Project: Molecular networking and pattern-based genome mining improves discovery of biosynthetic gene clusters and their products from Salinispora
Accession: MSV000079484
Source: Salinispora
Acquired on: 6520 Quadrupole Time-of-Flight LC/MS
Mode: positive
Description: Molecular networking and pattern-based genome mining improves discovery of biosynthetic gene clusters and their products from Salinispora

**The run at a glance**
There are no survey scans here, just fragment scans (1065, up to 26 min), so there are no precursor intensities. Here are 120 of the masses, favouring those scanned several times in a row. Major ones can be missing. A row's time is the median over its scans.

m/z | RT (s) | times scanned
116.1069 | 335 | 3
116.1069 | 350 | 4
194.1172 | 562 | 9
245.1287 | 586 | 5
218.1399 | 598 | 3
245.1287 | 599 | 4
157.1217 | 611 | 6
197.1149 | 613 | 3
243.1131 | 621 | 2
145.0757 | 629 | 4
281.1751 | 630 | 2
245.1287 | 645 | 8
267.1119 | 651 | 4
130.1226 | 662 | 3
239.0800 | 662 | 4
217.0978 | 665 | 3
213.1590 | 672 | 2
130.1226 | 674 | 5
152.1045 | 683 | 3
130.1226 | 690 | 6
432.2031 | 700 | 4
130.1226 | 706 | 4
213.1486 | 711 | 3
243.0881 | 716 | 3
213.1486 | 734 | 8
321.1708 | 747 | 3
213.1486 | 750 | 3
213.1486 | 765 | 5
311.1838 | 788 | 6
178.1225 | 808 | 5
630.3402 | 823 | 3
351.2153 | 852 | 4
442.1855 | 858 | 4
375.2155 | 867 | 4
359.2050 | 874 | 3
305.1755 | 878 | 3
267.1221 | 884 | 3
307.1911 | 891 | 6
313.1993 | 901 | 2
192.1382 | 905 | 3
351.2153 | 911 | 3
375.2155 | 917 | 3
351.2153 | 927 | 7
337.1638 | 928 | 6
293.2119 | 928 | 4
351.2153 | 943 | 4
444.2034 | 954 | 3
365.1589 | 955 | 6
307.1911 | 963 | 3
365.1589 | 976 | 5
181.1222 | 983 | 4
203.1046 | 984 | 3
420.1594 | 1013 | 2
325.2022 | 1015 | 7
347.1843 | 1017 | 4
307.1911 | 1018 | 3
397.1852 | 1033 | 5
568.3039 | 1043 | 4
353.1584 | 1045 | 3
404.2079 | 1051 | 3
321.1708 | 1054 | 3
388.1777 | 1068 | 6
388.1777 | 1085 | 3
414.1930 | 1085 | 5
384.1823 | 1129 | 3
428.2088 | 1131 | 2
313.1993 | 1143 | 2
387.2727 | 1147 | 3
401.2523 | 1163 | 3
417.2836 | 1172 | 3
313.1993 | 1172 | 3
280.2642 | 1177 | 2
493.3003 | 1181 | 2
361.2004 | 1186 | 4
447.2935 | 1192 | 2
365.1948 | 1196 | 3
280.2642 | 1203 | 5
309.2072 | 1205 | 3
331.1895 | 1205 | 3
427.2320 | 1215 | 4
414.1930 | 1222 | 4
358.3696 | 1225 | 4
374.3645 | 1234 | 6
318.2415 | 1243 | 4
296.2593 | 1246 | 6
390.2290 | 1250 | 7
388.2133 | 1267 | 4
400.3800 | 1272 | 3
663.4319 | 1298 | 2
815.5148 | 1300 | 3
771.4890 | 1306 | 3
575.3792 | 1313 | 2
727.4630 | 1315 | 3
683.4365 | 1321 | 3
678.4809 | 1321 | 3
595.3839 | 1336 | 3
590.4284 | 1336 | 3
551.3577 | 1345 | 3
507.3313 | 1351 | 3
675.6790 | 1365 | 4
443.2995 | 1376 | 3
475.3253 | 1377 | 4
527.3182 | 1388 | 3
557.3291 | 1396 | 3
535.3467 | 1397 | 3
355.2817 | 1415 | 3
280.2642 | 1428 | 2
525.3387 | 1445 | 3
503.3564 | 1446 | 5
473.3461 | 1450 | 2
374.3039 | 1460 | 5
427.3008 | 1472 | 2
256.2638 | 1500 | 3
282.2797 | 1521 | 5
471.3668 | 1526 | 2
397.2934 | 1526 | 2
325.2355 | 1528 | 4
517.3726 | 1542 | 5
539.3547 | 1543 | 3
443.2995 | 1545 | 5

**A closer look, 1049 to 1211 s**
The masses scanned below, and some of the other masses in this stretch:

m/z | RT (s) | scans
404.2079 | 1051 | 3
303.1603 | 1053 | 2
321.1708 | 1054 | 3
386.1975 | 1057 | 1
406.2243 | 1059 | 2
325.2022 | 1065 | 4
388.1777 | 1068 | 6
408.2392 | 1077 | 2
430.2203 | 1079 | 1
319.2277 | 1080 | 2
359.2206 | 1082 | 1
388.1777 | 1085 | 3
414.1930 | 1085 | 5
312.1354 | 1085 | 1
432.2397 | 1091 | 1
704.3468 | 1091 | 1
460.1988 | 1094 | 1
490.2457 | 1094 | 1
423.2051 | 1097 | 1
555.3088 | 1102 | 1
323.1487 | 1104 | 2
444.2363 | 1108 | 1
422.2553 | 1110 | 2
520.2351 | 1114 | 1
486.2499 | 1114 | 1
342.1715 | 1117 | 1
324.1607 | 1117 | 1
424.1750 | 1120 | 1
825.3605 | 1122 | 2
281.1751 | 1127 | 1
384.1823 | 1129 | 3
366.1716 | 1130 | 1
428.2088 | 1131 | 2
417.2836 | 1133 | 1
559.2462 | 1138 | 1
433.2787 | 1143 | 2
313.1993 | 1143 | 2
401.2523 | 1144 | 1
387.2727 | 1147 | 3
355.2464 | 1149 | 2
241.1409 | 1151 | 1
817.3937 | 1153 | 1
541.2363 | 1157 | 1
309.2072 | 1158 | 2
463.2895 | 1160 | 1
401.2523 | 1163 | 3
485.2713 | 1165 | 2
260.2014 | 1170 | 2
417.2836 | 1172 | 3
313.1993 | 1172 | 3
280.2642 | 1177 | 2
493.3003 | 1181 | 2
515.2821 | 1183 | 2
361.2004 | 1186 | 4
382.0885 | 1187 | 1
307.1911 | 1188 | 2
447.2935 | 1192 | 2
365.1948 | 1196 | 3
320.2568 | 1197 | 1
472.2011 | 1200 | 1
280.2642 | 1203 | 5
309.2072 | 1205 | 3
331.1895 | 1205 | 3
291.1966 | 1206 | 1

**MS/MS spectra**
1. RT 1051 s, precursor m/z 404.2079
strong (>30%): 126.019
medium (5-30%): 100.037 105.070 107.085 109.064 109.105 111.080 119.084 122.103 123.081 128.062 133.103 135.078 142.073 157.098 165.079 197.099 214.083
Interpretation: Best ion formula, uncertain: C22H30NO6+. Estimated probability 0.67.
Annotated peaks: 105.070: C8H9+; 107.085: C8H11+; 109.064: C7H9O+; 111.080: C7H11O+; 119.084: C9H11+; 123.081: C8H11O+; 126.019: C5H4NO3+; 133.103: C10H13+

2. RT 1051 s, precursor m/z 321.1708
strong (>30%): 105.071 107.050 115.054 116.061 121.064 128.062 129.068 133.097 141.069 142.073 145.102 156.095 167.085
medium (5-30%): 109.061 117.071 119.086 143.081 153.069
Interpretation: Best ion formula, uncertain: C18H25O5+. Estimated probability 0.57.
Annotated peaks: 105.071: C8H9+; 107.050: C7H7O+; 115.054: C9H7+; 117.071: C9H9+; 119.086: C9H11+; 121.064: C8H9O+; 129.068: C10H9+; 141.069: C11H9+; 145.102: C11H13+; 153.069: C12H9+; 167.085: C13H11+

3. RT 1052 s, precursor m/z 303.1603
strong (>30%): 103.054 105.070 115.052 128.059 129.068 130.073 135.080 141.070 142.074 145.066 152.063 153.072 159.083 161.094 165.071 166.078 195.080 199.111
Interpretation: Best ion formula, uncertain: C18H23O4+. Much of the strong signal is not assigned to this ion.

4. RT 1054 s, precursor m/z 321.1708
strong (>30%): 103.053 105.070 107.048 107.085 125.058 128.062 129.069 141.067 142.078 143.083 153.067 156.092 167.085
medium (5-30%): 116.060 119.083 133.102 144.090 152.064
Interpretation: Best ion formula, uncertain: C18H25O5+. This ion alone may not settle the call. Much of the strong signal is not assigned to this ion.

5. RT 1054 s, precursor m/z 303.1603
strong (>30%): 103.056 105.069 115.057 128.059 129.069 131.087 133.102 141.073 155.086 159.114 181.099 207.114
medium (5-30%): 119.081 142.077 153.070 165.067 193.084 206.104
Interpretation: Best ion formula, uncertain: C18H23O4+. A better scan would help confirm this. Much of the strong signal is not assigned to this ion.

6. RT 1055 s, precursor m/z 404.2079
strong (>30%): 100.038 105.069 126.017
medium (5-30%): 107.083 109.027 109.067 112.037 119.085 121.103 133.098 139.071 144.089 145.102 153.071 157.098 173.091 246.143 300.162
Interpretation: Best ion formula, uncertain: C22H30NO6+. This ion alone may not settle the call. Estimated probability 0.60.
Annotated peaks: 100.038: C4H6NO2+; 105.069: C8H9+; 109.027: C6H5O2+; 119.085: C9H11+; 145.102: C11H13+; 153.071: C12H9+; 300.162: C18H22NO3+

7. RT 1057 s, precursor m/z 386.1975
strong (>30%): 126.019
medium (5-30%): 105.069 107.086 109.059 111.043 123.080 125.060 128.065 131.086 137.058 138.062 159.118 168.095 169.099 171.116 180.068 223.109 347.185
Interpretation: Best ion formula, uncertain: C22H28NO5+. Estimated probability 0.71.
Annotated peaks: 105.069: C8H9+; 107.086: C8H11+; 111.043: C6H7O2+; 123.080: C8H11O+; 125.060: C7H9O2+; 126.019: C5H4NO3+; 131.086: C10H11+; 159.118: C12H15+; 171.116: C13H15+; 347.185: C20H27O5+ (C2HN lost)

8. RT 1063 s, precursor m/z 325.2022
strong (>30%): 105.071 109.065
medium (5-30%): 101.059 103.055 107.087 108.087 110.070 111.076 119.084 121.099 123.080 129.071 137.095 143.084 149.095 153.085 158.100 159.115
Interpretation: Best ion formula, uncertain: C18H29O5+. Estimated probability 0.54.
Annotated peaks: 101.059: C5H9O2+; 103.055: C8H7+; 105.071: C8H9+; 107.087: C8H11+; 109.065: C7H9O+; 119.084: C9H11+; 123.080: C8H11O+; 129.071: C10H9+; 137.095: C9H13O+; 143.084: C11H11+; 149.095: C10H13O+

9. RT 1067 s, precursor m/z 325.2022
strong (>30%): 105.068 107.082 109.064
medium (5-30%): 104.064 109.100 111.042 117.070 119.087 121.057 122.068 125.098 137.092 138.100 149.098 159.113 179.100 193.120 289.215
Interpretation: Best ion formula, uncertain: C18H29O5+. Much of the strong signal is not assigned to this ion.

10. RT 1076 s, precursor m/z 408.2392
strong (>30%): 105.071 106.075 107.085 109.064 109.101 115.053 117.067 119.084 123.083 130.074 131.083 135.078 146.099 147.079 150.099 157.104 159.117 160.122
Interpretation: Best ion formula, uncertain: C22H34NO6+. A better scan would help confirm this. Much of the strong signal is not assigned to this ion.

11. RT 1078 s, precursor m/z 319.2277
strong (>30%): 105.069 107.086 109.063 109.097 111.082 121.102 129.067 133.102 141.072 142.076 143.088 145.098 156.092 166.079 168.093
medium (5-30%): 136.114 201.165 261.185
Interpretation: Ion formula C20H31O3+; adduct and structure open. Much of the strong signal is not assigned to this ion.

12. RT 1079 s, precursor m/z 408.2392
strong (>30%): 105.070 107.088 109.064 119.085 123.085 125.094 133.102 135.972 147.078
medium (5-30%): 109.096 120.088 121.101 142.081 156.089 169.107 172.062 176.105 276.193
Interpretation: Best ion formula, uncertain: C22H34NO6+. Much of the strong signal is not assigned to this ion.

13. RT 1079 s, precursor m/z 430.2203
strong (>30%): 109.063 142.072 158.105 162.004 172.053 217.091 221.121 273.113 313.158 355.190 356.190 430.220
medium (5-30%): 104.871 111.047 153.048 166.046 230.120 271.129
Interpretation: Best ion formula, uncertain: C22H33NNaO6+. This ion alone may not settle the call. Estimated probability 0.78.
Annotated peaks: 109.063: C5H10NaO+; 162.004: C4H4NO6+; 166.046: C6H9NNaO3+; 230.120: C14H16NO2+; 271.129: C15H20NaO3+; 273.113: C16H17O4+; 430.220: C22H33NNaO6+ precursor

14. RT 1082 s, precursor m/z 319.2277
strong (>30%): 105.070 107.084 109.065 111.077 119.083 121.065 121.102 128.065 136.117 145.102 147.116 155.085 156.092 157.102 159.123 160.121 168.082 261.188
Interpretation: Ion formula C20H31O3+; adduct and structure open. Much of the strong signal is not assigned to this ion.

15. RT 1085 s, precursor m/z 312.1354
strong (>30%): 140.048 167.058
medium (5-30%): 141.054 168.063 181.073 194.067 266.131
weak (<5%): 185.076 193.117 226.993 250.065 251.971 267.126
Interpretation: [M+H]+ of C17H17N3O3; best candidate, uncertain: CC(C)C(NC(=O)c1cc2c(cn1)[nH]c1ccccc12)C(=O)O. Estimated probability 0.60.
Annotated peaks: 266.131: C16H16N3O+ (CH2O2 lost)
Structure candidates for C17H17N3O3 [M+H]+, most likely first: CC(C)C(NC(=O)c1cc2c(cn1)[nH]c1ccccc12)C(=O)O, p=0.60; none of these, p=0.40

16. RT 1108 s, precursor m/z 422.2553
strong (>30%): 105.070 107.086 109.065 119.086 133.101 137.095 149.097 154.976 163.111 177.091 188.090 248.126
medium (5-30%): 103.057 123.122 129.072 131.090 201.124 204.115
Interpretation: Best ion formula, uncertain: C23H36NO6+. Estimated probability 0.56.
Annotated peaks: 105.070: C8H9+; 107.086: C8H11+; 109.065: C7H9O+; 119.086: C9H11+; 133.101: C10H13+; 137.095: C9H13O+; 149.097: C10H13O+; 163.111: C11H15O+; 177.091: C11H13O2+; 248.126: C14H18NO3+

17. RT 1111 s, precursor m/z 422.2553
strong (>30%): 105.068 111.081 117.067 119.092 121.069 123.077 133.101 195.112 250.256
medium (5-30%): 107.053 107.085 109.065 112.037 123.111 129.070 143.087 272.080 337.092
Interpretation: Best ion formula, uncertain: C23H36NO6+. Much of the strong signal is not assigned to this ion.

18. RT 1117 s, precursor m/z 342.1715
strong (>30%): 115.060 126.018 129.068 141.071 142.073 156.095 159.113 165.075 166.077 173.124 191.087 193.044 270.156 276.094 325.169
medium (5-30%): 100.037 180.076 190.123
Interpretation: Best ion formula, uncertain: C20H24NO4+. Much of the strong signal is not assigned to this ion.

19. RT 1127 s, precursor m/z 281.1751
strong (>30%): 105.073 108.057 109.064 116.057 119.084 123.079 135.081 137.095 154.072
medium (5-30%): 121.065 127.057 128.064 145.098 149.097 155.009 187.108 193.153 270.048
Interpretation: Best ion formula, uncertain: C16H25O4+. Much of the strong signal is not assigned to this ion.

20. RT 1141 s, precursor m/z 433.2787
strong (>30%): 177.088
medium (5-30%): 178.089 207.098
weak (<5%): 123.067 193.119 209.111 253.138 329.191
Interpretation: Best ion formula, uncertain: C18H37N6O6+. Estimated probability 0.71.
Annotated peaks: 253.138: C9H21N2O6+
Structure candidates for C18H36N6O6 [M+H]+, most likely first: CC(C)OCN(CO)c1nc(N(CO)COC(C)C)nc(N(CO)COC(C)C)n1, p=0.06; CCC(CN(COC)c1nc(N(COC)COC)nc(N(COC)COC)n1)OC, p=0.04; none of these, p=0.90

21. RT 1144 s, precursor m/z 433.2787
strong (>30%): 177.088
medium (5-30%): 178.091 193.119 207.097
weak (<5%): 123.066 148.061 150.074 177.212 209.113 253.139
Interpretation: Best ion formula, uncertain: C18H37N6O6+. Estimated probability 0.71.
Annotated peaks: 207.097: C7H15N2O5+
Structure candidates for C18H36N6O6 [M+H]+, most likely first: CC(C)OCN(CO)c1nc(N(CO)COC(C)C)nc(N(CO)COC(C)C)n1, p=0.06; CCC(CN(COC)c1nc(N(COC)COC)nc(N(COC)COC)n1)OC, p=0.04; none of these, p=0.90

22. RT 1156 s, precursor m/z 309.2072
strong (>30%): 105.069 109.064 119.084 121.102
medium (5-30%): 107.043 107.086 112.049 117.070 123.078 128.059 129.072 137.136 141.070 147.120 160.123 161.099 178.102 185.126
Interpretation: Best ion formula, uncertain: C18H29O4+. Estimated probability 0.59.
Annotated peaks: 105.069: C8H9+; 107.086: C8H11+; 109.064: C7H9O+; 117.070: C9H9+; 119.084: C9H11+; 121.102: C9H13+; 141.070: C11H9+

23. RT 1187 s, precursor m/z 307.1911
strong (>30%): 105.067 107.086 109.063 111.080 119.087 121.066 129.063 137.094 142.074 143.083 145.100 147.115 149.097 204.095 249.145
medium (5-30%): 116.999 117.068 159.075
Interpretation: Best ion formula, uncertain: C18H27O4+. Much of the strong signal is not assigned to this ion.

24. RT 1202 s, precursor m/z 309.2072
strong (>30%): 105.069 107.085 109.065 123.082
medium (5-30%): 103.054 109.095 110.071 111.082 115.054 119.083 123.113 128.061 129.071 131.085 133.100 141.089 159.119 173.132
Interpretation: Ion formula C18H29O4+; adduct and structure open. Estimated probability 0.92.
Annotated peaks: 103.054: C8H7+; 105.069: C8H9+; 107.085: C8H11+; 109.065: C7H9O+; 115.054: C9H7+; 123.082: C8H11O+; 129.071: C10H9+; 131.085: C10H11+; 133.100: C10H13+; 173.132: C13H17+

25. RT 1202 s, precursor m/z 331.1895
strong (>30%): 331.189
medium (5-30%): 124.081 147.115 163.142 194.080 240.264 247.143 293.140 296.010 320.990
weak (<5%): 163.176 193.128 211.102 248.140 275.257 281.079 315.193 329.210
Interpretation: Best ion formula, uncertain: C18H28NaO4+. This ion alone may not settle the call.

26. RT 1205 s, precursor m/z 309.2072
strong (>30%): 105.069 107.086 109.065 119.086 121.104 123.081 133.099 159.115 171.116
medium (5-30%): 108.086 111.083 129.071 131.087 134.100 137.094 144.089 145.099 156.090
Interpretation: Best ion formula, uncertain: C18H29O4+. Much of the strong signal is not assigned to this ion.

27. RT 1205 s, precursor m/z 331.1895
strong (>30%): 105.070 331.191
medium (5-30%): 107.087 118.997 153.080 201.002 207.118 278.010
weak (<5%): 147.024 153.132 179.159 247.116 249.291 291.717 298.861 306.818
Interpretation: Best ion formula, uncertain: C18H28NaO4+. This ion alone may not settle the call. Estimated probability 0.80.
Annotated peaks: 105.070: C8H9+; 107.087: C8H11+; 207.118: C16H15+; 331.191: C18H28NaO4+ precursor

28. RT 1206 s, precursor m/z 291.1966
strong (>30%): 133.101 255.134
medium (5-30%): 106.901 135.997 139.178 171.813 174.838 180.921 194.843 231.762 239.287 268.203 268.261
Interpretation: Best ion formula, uncertain: C18H27O3+. This ion alone may not settle the call. Much of the strong signal is not assigned to this ion.

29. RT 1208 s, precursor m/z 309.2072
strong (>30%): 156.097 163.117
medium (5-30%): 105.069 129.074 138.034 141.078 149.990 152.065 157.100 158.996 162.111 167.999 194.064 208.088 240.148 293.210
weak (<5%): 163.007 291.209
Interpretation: Best ion formula, uncertain: C18H29O4+. A better scan would help confirm this. Much of the strong signal is not assigned to this ion.

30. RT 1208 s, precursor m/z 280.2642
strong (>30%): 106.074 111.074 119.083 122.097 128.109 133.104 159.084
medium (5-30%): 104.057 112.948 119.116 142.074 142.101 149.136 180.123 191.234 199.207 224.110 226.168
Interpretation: Best ion formula, uncertain: C18H34NO+. Much of the strong signal is not assigned to this ion.

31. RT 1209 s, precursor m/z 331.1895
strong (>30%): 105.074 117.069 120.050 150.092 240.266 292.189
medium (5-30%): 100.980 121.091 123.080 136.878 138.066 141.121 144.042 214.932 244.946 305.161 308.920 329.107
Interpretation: Best ion formula, uncertain: C18H28NaO4+. This ion alone may not settle the call. Much of the strong signal is not assigned to this ion.

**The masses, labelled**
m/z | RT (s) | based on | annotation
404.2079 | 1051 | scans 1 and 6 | tentatively C22H30NO6+
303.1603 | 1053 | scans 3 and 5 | tentatively C18H23O4+ (the spectrum may be mixed)
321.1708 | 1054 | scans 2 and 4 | tentatively C18H25O5+
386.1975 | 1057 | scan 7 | tentatively C22H28NO5+
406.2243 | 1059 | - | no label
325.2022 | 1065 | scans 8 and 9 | tentatively C18H29O5+
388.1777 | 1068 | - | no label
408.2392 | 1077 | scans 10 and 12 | tentatively C22H34NO6+ (the spectrum may be mixed)
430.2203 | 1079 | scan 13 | tentatively C22H33NNaO6+
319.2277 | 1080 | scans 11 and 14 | probably C20H31O3+ (the spectrum may be mixed)
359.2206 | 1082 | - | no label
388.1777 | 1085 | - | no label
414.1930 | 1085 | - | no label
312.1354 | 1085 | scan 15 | tentatively CC(C)C(NC(=O)c1cc2c(cn1)[nH]c1ccccc12)C(=O)O, C17H17N3O3 [M+H]+
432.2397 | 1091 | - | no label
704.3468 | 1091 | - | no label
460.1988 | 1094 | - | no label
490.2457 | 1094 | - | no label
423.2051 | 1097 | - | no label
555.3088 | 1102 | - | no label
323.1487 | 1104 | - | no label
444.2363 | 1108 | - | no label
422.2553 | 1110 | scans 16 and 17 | tentatively C23H36NO6+
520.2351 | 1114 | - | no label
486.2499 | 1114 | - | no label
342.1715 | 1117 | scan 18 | tentatively C20H24NO4+ (the spectrum may be mixed)
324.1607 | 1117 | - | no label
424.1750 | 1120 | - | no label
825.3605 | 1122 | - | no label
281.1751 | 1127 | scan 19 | tentatively C16H25O4+ (the spectrum may be mixed)
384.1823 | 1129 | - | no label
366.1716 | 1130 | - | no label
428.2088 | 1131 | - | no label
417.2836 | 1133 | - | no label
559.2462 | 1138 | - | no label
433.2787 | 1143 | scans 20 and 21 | tentatively C18H37N6O6+
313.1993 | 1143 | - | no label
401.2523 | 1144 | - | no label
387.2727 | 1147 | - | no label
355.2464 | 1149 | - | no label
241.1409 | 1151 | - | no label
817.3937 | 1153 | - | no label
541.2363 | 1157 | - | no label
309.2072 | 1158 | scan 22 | tentatively C18H29O4+
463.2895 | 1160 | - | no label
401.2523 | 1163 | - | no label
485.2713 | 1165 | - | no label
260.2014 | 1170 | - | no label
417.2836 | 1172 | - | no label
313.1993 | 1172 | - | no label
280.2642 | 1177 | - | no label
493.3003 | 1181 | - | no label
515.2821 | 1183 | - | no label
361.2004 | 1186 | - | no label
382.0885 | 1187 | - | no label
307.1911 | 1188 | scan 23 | tentatively C18H27O4+ (the spectrum may be mixed)
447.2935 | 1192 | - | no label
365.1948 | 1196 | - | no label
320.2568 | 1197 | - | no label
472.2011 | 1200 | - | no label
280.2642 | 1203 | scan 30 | tentatively C18H34NO+ (the spectrum may be mixed)
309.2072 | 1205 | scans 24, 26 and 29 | C18H29O4+
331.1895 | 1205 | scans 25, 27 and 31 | tentatively C18H28NaO4+
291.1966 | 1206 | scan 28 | tentatively C18H27O3+ (the spectrum may be mixed)